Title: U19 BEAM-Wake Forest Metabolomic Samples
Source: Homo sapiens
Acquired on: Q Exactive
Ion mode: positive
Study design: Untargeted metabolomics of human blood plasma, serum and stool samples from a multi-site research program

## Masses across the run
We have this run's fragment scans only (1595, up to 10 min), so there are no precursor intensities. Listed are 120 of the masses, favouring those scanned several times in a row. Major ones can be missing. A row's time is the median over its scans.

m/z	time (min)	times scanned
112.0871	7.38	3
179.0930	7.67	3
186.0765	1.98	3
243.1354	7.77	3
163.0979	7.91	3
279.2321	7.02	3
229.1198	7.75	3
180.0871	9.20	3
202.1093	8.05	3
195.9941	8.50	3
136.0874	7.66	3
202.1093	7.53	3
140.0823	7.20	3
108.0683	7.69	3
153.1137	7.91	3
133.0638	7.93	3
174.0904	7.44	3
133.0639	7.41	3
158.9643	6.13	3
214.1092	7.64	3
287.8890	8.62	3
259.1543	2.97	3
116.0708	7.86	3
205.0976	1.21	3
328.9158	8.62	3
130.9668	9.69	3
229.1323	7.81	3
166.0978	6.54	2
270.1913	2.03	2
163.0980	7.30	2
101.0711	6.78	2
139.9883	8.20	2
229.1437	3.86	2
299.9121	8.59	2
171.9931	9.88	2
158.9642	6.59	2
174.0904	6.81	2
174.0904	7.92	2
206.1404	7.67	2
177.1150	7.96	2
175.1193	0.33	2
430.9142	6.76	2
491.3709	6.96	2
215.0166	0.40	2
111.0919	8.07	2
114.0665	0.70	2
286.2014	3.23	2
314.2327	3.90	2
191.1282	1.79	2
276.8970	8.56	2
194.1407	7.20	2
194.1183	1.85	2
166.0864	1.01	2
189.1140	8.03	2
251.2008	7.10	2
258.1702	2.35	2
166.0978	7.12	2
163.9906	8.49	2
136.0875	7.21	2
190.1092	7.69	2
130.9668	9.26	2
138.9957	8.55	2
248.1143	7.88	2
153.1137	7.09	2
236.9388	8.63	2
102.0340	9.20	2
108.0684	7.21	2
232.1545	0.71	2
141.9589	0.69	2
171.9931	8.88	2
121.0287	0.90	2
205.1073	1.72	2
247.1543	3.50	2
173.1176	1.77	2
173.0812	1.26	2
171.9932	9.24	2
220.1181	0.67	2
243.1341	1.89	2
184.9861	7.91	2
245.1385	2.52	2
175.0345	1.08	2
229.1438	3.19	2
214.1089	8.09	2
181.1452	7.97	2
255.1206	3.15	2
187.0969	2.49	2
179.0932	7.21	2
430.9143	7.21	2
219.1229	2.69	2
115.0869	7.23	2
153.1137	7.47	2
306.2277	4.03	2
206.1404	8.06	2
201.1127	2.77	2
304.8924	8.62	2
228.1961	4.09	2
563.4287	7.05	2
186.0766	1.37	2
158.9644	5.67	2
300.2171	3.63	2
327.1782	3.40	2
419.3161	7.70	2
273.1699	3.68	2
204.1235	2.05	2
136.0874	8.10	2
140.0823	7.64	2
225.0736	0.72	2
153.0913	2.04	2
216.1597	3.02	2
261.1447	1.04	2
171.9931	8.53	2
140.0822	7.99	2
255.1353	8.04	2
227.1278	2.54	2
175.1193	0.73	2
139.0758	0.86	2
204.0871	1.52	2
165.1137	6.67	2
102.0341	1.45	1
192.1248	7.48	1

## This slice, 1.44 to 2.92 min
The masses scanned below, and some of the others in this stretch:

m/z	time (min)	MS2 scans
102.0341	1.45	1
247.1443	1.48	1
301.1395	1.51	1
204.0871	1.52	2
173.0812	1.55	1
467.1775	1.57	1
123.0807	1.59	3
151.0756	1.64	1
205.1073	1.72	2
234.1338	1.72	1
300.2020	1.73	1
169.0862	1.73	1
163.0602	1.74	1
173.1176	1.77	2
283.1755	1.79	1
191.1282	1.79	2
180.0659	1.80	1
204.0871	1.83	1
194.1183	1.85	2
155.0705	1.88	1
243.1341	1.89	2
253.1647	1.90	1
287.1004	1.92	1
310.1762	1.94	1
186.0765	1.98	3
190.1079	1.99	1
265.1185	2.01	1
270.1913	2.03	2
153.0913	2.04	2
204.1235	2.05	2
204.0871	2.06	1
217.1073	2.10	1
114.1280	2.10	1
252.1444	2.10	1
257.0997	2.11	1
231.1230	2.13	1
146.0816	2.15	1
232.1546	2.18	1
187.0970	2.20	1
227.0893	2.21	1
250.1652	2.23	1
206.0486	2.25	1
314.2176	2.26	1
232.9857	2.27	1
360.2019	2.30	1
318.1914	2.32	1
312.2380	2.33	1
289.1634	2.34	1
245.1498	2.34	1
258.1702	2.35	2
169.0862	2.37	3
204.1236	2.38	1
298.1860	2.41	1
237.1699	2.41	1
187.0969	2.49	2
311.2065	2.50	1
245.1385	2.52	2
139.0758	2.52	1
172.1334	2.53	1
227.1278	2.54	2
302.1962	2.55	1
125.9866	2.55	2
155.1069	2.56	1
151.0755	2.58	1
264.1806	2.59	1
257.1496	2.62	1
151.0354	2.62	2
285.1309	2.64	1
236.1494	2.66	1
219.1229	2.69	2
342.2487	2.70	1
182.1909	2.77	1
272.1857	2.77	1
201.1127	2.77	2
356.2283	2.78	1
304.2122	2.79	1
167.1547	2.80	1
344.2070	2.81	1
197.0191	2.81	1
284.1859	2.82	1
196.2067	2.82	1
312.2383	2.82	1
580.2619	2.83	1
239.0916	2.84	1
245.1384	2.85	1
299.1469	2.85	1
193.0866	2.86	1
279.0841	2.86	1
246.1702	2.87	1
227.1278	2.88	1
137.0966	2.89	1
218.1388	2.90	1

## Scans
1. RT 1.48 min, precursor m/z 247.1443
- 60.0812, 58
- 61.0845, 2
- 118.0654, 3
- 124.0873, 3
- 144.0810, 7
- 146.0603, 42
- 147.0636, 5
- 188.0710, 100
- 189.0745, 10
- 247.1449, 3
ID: Neutral formula C14H18N2O2 ([M+H]+); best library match Hypaphorine, SMILES C[N+](C)(C)C(Cc1c[nH]c2ccccc12)C(=O)[O-]. Belongs to Organic acids and derivatives > Carboxylic acids and derivatives.
Peak assignments: 247.1449: C14H19N2O2+ precursor; 188.0710: C11H10NO2+ (loss of C3H9N); 146.0603: C9H8NO+; 144.0810: C10H10N+; 118.0654: C8H8N+ (piece *c1c[nH]c2ccccc12); 60.0812: C3H10N+ protonated trimethylamine

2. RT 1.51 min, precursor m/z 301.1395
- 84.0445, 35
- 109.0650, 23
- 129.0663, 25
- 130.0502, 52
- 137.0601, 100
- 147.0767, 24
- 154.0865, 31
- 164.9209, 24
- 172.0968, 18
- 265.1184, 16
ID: C13H21N2O6+; most likely C13H20N2O6 as [M+H]+. No structure assigned. Class: Carboxylic acids and derivatives.
Peak assignments: 265.1184: C13H17N2O4+ (loss of 2 H2O); 172.0968: C8H14NO3+; 154.0865: C8H12NO2+; 147.0767: C5H11N2O3+; 137.0601: C8H9O2+; 130.0502: C5H8NO3+; 129.0663: C5H9N2O2+; 109.0650: C7H9O+; 84.0445: C4H6NO+

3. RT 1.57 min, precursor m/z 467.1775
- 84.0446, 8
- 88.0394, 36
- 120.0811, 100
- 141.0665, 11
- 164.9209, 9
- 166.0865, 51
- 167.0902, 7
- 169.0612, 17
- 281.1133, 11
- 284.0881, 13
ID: C20H27N4O9+; most likely C20H26N4O9 as [M+H]+. No structure assigned. Class: Polypeptides.
Possible structures for C20H26N4O9 [M+H]+ (probability): NC(CCC(=O)O)C(=O)NCC(=O)NC(CC(=O)O)C(=O)NC(Cc1ccccc1)C(=O)O (in silico) 0.20; other 0.80
Peak assignments: 284.0881: C11H14N3O6+; 281.1133: C13H17N2O5+; 169.0612: C7H9N2O3+; 166.0865: C9H12NO2+; 141.0665: C6H9N2O2+; 120.0811: C8H10N+; 88.0394: C3H6NO2+; 84.0446: C4H6NO+

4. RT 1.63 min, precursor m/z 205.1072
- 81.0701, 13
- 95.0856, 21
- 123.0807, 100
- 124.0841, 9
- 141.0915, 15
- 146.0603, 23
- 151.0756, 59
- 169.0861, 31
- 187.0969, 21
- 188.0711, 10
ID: C9H17O5+; most likely C9H16O5 as [M+H]+. No structure assigned.
Peak assignments: 187.0969: C9H15O4+ (loss of H2O); 169.0861: C9H13O3+ (loss of 2 H2O); 151.0756: C9H11O2+ (loss of 3 H2O); 141.0915: C8H13O2+ (loss of CH2O2 + H2O); 123.0807: C8H11O+; 95.0856: C7H11+; 81.0701: C6H9+

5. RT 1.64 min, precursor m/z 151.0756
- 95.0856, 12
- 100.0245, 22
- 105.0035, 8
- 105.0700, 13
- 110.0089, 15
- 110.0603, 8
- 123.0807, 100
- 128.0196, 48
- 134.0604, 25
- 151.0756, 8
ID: Ion formula C9H11O2+; adduct and structure open.
Peak assignments: 151.0756: C9H11O2+ precursor; 123.0807: C8H11O+ (loss of CO); 105.0700: C8H9+ (loss of CH2O2); 95.0856: C7H11+ (loss of C2O2)

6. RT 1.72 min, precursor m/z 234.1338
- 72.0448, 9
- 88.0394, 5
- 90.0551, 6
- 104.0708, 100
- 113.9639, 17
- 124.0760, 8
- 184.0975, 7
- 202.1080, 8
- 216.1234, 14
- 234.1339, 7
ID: C10H20NO5+; most likely C10H19NO5 as [M+H]+. No structure assigned. Class: Carboxylic acids and derivatives.
Possible structures for C10H19NO5 [M+H]+ (probability): Methyl pantothenate, COC(=O)CCNC(=O)C(O)C(C)(C)CO 0.44; other 0.56
Peak assignments: 234.1339: C10H20NO5+ precursor; 216.1234: C10H18NO4+ (loss of H2O); 202.1080: C9H16NO4+ (loss of CH4O); 184.0975: C9H14NO3+; 124.0760: C7H10NO+; 104.0708: C4H10NO2+; 90.0551: C3H8NO2+; 88.0394: C3H6NO2+; 72.0448: C3H6NO+

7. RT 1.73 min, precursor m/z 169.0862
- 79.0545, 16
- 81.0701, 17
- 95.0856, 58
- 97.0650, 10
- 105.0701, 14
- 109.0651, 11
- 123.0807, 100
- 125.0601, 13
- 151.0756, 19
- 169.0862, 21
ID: Ion formula C9H13O3+; adduct and structure open.
Peak assignments: 169.0862: C9H13O3+ precursor; 151.0756: C9H11O2+ (loss of H2O); 125.0601: C7H9O2+ (loss of C2H4O); 123.0807: C8H11O+ (loss of CH2O2); 109.0651: C7H9O+ (loss of C2H4O2); 105.0701: C8H9+ (loss of CH2O2 + H2O); 97.0650: C6H9O+ (loss of C3H4O2); 95.0856: C7H11+ (loss of C2H2O3); 81.0701: C6H9+ (loss of C3H4O3); 79.0545: C6H7+ (loss of C3H6O3)

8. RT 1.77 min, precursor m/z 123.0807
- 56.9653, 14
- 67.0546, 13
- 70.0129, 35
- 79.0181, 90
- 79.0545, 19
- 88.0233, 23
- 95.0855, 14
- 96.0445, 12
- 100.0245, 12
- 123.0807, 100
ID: Ion formula C8H11O+; adduct and structure open. Possibly formed in the source.
Peak assignments: 123.0807: C8H11O+ precursor; 95.0855: C7H11+ (loss of CO); 79.0545: C6H7+ (loss of C2H4O); 79.0181: C5H3O+ (loss of C3H8); 67.0546: C5H7+ (loss of C3H4O)

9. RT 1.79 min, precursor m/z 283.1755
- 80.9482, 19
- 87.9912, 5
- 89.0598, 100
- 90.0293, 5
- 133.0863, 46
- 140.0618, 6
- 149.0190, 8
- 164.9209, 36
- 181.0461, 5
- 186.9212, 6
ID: Hexaethylene glycol, OCCOCCOCCOCCOCCOCCO; C12H26O7, [M+H]+. No standard was run. Class: Organooxygen compounds.
Possible structures for C12H26O7 [M+H]+ (probability): Hexaethylene glycol, OCCOCCOCCOCCOCCOCCO 0.93; other 0.07
Peak assignments: 133.0863: C6H13O3+ (piece *CCOCCOCCO); 89.0598: C4H9O2+ (piece *CCOCCO)

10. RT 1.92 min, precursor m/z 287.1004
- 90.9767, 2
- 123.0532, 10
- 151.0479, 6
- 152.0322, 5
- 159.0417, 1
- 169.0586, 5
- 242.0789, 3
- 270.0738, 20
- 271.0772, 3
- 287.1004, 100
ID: [M+Na]+ of Phenylacetylglutamine (C13H16N2O4); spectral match. NC(=O)CCC(NC(=O)Cc1ccccc1)C(=O)O. Belongs to Organic acids and derivatives > Carboxylic acids and derivatives.
Peak assignments: 287.1004: C13H16N2NaO4+ precursor; 270.0738: C13H13NNaO4+ (loss of NH3); 169.0586: C5H10N2NaO3+; 152.0322: C5H7NNaO3+; 151.0479: C5H8N2NaO2+; 123.0532: C4H8N2NaO+

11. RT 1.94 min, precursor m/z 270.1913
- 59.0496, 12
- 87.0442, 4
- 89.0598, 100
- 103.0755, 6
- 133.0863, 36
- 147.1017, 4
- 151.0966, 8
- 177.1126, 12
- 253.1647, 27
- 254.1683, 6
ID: C11H28NO6+; most likely C11H24O6 as [M+NH4]+. No structure assigned. Class: Organooxygen compounds.
Possible structures for C11H24O6 [M+NH4]+ (probability): CC(CO)OCCOCCOCCOCCO (in silico) 0.10; CC(O)COCCOCCOCCOCCO 0.10; 2,5,8,11,14-Pentaoxahexadecan-16-ol, COCCOCCOCCOCCOCCO 0.07; other 0.73
Peak assignments: 253.1647: C11H25O6+ (loss of NH3); 177.1126: C8H17O4+; 151.0966: C6H15O4+; 147.1017: C7H15O3+; 133.0863: C6H13O3+; 103.0755: C5H11O2+; 89.0598: C4H9O2+; 87.0442: C4H7O2+; 59.0496: C3H7O+

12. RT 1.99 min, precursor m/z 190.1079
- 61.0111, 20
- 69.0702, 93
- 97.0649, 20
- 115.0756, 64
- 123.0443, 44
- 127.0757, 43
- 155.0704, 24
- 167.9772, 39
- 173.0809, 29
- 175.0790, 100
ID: Ion formula probably C8H16NO4+.
Peak assignments: 173.0809: C8H13O4+ (loss of NH3); 155.0704: C8H11O3+ (loss of H2O + NH3); 127.0757: C7H11O2+ (loss of CH5NO2); 123.0443: C7H7O2+; 115.0756: C6H11O2+ (loss of C2H5NO2); 97.0649: C6H9O+ (loss of C2H7NO3); 69.0702: C5H9+

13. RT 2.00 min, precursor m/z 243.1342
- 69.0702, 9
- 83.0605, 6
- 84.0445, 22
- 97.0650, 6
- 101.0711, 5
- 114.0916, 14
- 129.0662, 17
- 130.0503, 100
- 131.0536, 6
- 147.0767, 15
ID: C11H19N2O4+; most likely C11H18N2O4 as [M+H]+. No structure assigned. Class: Carboxylic acids and derivatives.
Peak assignments: 147.0767: C5H11N2O3+ (loss of C6H8O); 130.0503: C5H8NO3+; 129.0662: C5H9N2O2+; 114.0916: C6H12NO+; 101.0711: C4H9N2O+; 97.0650: C6H9O+; 84.0445: C4H6NO+; 83.0605: C4H7N2+; 69.0702: C5H9+

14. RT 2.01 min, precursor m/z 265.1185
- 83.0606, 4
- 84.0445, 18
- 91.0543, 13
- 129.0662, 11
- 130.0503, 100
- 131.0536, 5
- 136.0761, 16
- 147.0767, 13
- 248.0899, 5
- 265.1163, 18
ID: Putatively Phenylacetylglutamine (C13H16N2O4, [M+H]+): NC(=O)CCC(NC(=O)Cc1ccccc1)C(=O)O. (Carboxylic acids and derivatives).
Peak assignments: 265.1163: C13H17N2O4+ precursor; 147.0767: C5H11N2O3+ (piece *NC(CCC(N)=O)C(=O)O); 136.0761: C8H10NO+ (piece *NC(=O)Cc1ccccc1); 130.0503: C5H8NO3+ (piece *C(CCC(N)=O)C(=O)O); 129.0662: C5H9N2O2+; 91.0543: C7H7+ benzyl/tropylium; 84.0445: C4H6NO+; 83.0606: C4H7N2+

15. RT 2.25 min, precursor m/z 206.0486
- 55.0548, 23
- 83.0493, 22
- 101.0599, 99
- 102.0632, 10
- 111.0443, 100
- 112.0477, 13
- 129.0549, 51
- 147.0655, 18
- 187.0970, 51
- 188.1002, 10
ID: Fragments with one fitting formula: 147.0655 C6H11O4+, 129.0549 C6H9O3+, 111.0443 C6H7O2+, 101.0599 C5H9O2+, 83.0493 C5H7O+, 55.0548 C4H7+.

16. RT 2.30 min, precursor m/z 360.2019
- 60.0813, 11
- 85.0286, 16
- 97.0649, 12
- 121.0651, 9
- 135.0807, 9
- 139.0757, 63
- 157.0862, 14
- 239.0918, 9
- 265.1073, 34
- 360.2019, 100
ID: C17H30NO7+; most likely C17H29NO7 as [M+H]+. No structure assigned. Class: Fatty Acyls.
Peak assignments: 360.2019: C17H30NO7+ precursor; 265.1073: C14H17O5+; 157.0862: C8H13O3+; 139.0757: C8H11O2+; 135.0807: C9H11O+; 121.0651: C8H9O+; 97.0649: C6H9O+; 85.0286: C4H5O2+; 60.0813: C3H10N+

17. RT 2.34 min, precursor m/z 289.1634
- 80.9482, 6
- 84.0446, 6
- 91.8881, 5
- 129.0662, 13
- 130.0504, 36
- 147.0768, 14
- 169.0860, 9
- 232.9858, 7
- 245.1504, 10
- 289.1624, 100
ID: Fragments with one fitting formula: 129.0662 C5H9N2O2+, 84.0446 C4H6NO+.

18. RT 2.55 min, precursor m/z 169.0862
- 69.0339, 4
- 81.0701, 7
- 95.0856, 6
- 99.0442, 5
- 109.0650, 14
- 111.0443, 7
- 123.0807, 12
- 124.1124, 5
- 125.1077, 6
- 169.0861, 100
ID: C9H13O3+; most likely C9H12O3 as [M+H]+. No structure assigned.
Possible structures for C9H12O3 [M+H]+ (probability): 3,5-dimethyl-5-(2-oxopropyl)furan-2-one, CC(=O)CC1(C)C=C(C)C(=O)O1 0.11; 3-methyl-2-(3-oxobutyl)-2H-furan-5-one, CC(=O)CCC1OC(=O)C=C1C 0.09; 2-(3-oxobutyl)cyclopentane-1,3-dione, CC(=O)CCC1C(=O)CCC1=O 0.04; CC(=O)CCC1=C(C)COC1=O (in silico) 0.04; other 0.72
Peak assignments: 169.0861: C9H13O3+ precursor; 123.0807: C8H11O+ (loss of CH2O2); 111.0443: C6H7O2+ (loss of C3H6O); 109.0650: C7H9O+ (loss of C2H4O2); 99.0442: C5H7O2+ (loss of C4H6O); 95.0856: C7H11+ (loss of C2H2O3); 81.0701: C6H9+ (loss of C3H4O3); 69.0339: C4H5O+

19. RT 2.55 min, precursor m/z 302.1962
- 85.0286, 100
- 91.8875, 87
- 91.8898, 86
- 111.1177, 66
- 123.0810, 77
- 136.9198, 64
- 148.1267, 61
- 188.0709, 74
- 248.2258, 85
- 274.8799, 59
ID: Ion formula probably C15H28NO5+. This scan alone may not settle the call. Much of the strong signal is not assigned to this ion.

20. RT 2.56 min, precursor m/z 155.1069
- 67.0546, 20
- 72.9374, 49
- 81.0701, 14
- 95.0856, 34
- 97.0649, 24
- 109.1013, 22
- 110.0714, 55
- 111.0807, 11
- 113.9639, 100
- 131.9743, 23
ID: C9H15O2+; most likely C9H14O2 as [M+H]+. No structure assigned.

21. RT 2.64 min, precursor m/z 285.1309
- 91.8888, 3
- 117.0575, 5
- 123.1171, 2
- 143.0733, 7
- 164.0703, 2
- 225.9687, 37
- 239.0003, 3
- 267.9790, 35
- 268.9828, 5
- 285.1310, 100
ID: Ion formula probably C12H22NaO6+. Another ion of the same compound would help confirm this.

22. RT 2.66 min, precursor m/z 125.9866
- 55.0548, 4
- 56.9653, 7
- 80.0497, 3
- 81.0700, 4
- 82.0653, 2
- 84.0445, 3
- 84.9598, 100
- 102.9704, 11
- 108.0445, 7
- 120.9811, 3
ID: Reads as calcium adduct ion (CaC3H4NO2+).

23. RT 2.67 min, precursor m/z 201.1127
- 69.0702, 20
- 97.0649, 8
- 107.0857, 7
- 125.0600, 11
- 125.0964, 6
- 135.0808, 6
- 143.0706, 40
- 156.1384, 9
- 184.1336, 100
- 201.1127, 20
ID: Ion formula probably C10H17O4+. This scan alone may not settle the call. Much of the strong signal is not assigned to this ion.

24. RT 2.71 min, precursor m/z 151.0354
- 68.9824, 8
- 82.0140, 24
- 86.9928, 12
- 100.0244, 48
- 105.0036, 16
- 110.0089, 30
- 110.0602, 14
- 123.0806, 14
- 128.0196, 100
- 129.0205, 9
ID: Reads as magnesium adduct ion (MgC5H7N2O2+).

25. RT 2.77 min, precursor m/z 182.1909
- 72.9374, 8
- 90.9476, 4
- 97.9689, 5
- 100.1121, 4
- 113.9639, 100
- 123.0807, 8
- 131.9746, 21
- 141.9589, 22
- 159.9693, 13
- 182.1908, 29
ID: Ion formula C12H24N+; adduct and structure open. Much of the strong signal is not assigned to this ion.

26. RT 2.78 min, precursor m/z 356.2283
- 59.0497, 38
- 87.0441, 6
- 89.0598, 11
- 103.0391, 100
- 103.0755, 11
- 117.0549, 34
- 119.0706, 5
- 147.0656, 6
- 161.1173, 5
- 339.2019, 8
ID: Tentatively CCOC(=O)COCCOCCOCCOCCOCCOC or a related isomer (C15H30O8, [M+NH4]+). Class: Carboxylic acids and derivatives.
Possible structures for C15H30O8 [M+NH4]+ (probability): CCOCCOCCOCCOCCOCCOCC(=O)OC 0.06; CCOC(=O)COCCOCCOCCOCCOCCOC 0.06; other 0.88
Peak assignments: 339.2019: C15H31O8+ (loss of NH3); 161.1173: C8H17O3+; 147.0656: C6H11O4+; 119.0706: C5H11O3+; 117.0549: C5H9O3+; 103.0755: C5H11O2+; 103.0391: C4H7O3+; 89.0598: C4H9O2+; 87.0441: C4H7O2+; 59.0497: C3H7O+

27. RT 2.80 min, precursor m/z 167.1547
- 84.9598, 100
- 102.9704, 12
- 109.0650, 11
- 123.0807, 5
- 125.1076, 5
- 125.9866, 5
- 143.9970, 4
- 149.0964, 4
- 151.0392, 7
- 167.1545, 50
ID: Ion formula probably C10H19N2+. The call may need more than this one scan. Much of the strong signal is not assigned to this ion.

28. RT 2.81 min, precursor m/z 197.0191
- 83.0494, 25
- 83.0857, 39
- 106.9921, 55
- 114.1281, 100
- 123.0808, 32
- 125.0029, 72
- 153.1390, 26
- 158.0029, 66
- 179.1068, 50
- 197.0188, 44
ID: Unassigned.

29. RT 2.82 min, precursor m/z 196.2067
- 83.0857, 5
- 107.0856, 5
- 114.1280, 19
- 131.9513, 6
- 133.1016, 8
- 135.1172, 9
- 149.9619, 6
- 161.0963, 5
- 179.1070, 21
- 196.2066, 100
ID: Ion formula probably C13H26N+. This scan alone may not settle the call.

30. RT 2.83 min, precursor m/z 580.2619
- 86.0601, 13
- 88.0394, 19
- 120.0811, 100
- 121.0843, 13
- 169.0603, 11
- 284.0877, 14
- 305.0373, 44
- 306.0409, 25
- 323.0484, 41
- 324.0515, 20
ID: C26H38N5O10+; most likely C26H37N5O10 as [M+H]+. No structure assigned. Class: Polypeptides. This scan alone may not settle the call.
Possible structures for C26H37N5O10 [M+H]+ (probability): CC(C)CC(NC(=O)C(Cc1ccccc1)NC(=O)C(CC(=O)O)NC(=O)CNC(=O)C(N)CCC(=O)O)C(=O)O (in silico) 0.06; CCC(C)C(NC(=O)C(Cc1ccccc1)NC(=O)C(CC(=O)O)NC(=O)CNC(=O)C(N)CCC(=O)O)C(=O)O (in silico) 0.04; other 0.90
Peak assignments: 323.0484: C8H11N4O10+; 305.0373: C8H9N4O9+; 284.0877: C11H14N3O6+; 169.0603: C7H9N2O3+; 120.0811: C8H10N+; 88.0394: C3H6NO2+; 86.0601: C4H8NO+

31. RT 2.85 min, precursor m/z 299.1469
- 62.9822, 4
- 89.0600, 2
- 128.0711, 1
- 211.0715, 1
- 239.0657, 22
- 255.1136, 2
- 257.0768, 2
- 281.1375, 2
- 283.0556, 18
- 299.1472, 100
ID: Ion formula probably C13H24NaO6+. Another ion of the same compound would help confirm this.

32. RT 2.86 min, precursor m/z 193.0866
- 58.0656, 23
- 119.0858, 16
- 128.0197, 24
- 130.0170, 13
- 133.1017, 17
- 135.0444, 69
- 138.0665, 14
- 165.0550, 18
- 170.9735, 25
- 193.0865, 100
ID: Ion formula C11H13O3+; adduct and structure open. This scan alone may not settle the call.
Peak assignments: 193.0865: C11H13O3+ precursor; 165.0550: C9H9O3+ (loss of C2H4); 135.0444: C8H7O2+ (loss of C3H6O); 119.0858: C9H11+ (loss of C2H2O3)

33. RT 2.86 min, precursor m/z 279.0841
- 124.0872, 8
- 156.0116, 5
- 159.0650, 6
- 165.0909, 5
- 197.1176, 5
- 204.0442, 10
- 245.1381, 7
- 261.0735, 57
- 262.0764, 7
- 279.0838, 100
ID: Ion formula probably C12H16NaO6+.
Peak assignments: 279.0838: C12H16NaO6+ precursor; 261.0735: C12H14NaO5+ (loss of H2O); 165.0909: C10H13O2+; 159.0650: C7H11O4+

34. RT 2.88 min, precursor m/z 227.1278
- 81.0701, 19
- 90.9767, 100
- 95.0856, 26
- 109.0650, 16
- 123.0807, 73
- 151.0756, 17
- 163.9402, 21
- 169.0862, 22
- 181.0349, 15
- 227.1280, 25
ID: C12H19O4+; most likely C12H18O4 as [M+H]+. No structure assigned. This scan alone may not settle the call.
Peak assignments: 227.1280: C12H19O4+ precursor; 169.0862: C9H13O3+ (loss of C3H6O); 151.0756: C9H11O2+ (loss of C3H8O2); 123.0807: C8H11O+; 109.0650: C7H9O+; 95.0856: C7H11+; 81.0701: C6H9+

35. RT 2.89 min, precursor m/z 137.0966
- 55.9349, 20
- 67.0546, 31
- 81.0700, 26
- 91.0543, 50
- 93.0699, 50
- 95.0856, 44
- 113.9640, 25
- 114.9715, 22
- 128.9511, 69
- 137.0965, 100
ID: Ion formula C9H13O+; adduct and structure open.
Peak assignments: 137.0965: C9H13O+ precursor; 95.0856: C7H11+ (loss of C2H2O); 93.0699: C7H9+ (loss of C2H4O); 91.0543: C7H7+ (loss of C2H6O); 81.0700: C6H9+ (loss of C3H4O); 67.0546: C5H7+ (loss of C4H6O)

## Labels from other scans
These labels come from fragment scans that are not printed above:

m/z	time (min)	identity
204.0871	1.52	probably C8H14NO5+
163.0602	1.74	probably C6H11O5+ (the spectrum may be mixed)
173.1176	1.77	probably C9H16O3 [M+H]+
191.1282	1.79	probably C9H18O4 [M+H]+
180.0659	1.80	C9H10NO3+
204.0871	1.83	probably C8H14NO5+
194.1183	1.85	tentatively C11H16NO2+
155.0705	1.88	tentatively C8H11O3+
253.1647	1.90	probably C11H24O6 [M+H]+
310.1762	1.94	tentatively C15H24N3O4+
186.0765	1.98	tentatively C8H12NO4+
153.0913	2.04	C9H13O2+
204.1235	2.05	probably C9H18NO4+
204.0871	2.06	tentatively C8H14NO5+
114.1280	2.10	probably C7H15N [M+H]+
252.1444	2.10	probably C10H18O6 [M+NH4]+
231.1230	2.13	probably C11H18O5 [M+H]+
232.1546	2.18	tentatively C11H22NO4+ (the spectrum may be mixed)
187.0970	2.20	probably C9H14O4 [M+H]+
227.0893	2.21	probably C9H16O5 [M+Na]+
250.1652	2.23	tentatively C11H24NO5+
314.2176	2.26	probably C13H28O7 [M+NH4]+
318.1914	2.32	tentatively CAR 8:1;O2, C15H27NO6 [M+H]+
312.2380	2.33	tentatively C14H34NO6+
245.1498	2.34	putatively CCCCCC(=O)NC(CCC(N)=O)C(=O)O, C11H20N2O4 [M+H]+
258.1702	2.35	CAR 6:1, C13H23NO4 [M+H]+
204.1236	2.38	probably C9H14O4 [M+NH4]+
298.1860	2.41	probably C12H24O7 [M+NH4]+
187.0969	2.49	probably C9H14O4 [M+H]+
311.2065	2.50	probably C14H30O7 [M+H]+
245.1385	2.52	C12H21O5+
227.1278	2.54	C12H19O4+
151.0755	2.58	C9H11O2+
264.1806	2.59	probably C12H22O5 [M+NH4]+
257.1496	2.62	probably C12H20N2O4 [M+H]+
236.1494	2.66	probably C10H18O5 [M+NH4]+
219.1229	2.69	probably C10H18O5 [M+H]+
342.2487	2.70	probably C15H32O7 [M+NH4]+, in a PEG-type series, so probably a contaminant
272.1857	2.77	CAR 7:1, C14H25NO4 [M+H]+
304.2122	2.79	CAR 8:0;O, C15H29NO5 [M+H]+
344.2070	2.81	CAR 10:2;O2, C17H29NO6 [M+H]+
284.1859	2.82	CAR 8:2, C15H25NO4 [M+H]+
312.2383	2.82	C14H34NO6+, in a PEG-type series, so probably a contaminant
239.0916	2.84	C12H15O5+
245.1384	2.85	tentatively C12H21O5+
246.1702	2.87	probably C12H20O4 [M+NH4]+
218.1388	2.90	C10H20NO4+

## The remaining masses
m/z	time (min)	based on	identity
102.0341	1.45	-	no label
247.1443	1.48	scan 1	putatively Hypaphorine, C14H18N2O2 [M+H]+
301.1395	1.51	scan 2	probably C13H20N2O6 [M+H]+
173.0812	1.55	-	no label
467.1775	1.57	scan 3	probably C20H26N4O9 [M+H]+
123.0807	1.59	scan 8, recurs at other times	C8H11O+ (perhaps background, or a peak's tail)
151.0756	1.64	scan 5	C9H11O2+
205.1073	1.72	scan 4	probably C9H16O5 [M+H]+
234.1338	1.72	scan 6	probably C10H19NO5 [M+H]+
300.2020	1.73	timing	probably [M+NH4]+ of the molecule that gives 283.1755 (Hexaethylene glycol), usually a lab contaminant
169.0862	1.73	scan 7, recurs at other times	C9H13O3+ (perhaps background, or a peak's tail)
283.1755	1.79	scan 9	Hexaethylene glycol, C12H26O7 [M+H]+, usually a lab contaminant
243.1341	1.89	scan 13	probably C11H18N2O4 [M+H]+
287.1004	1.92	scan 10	putatively Phenylacetylglutamine, C13H16N2O4 [M+Na]+
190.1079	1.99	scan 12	tentatively C8H16NO4+
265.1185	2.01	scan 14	putatively Phenylacetylglutamine, C13H16N2O4 [M+H]+
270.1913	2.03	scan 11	probably C11H24O6 [M+NH4]+
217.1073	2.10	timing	probably [M+H-H2O]+ of the molecule that gives 252.1444 (C10H18O6)
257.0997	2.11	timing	probably [M+Na]+ of the molecule that gives 252.1444 (C10H18O6)
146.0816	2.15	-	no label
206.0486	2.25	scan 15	no label
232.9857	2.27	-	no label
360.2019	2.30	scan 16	probably C17H29NO7 [M+H]+
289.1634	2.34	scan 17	no label
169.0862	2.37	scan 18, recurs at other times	probably C9H12O3 [M+H]+ (perhaps background, or a peak's tail)
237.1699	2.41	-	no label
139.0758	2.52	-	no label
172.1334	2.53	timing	probably [M+NH4]+ of the molecule that gives 155.1069 (C9H14O2)
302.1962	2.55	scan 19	tentatively C15H28NO5+ (the spectrum may be mixed)
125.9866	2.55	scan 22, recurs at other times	probably a calcium adduct ion (perhaps background, or a peak's tail)
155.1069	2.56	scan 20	probably C9H14O2 [M+H]+
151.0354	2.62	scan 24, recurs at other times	probably a magnesium adduct ion (perhaps background, or a peak's tail)
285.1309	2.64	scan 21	tentatively C12H22NaO6+
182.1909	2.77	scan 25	probably C12H24N+ (the spectrum may be mixed)
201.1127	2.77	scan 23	tentatively C10H17O4+ (the spectrum may be mixed)
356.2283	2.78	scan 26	tentatively CCOC(=O)COCCOCCOCCOCCOCCOC or an isomer, C15H30O8 [M+NH4]+, usually a lab contaminant
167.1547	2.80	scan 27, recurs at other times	tentatively C10H19N2+ (the spectrum may be mixed) (perhaps background, or a peak's tail)
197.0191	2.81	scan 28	no label
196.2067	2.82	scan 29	tentatively C13H26N+
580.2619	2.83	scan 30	probably C26H37N5O10 [M+H]+
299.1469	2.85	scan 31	tentatively C13H24NaO6+
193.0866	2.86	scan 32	probably C11H13O3+
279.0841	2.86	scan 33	tentatively C12H16NaO6+
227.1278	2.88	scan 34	probably C12H18O4 [M+H]+
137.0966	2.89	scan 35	C9H13O+

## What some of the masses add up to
- At 1.79 min, 2 masses probably come from one molecule, Hexaethylene glycol (C12H26O7), usually a lab contaminant: 283.1755 [M+H]+ and 300.2020 [M+NH4]+.
- At 2.10 min, 3 masses probably come from one molecule, C10H18O6: 252.1444 [M+NH4]+, 257.0997 [M+Na]+ and 217.1073 [M+H-H2O]+.
- At 2.56 min, 2 masses probably come from one molecule, C9H14O2: 155.1069 [M+H]+ and 172.1334 [M+NH4]+.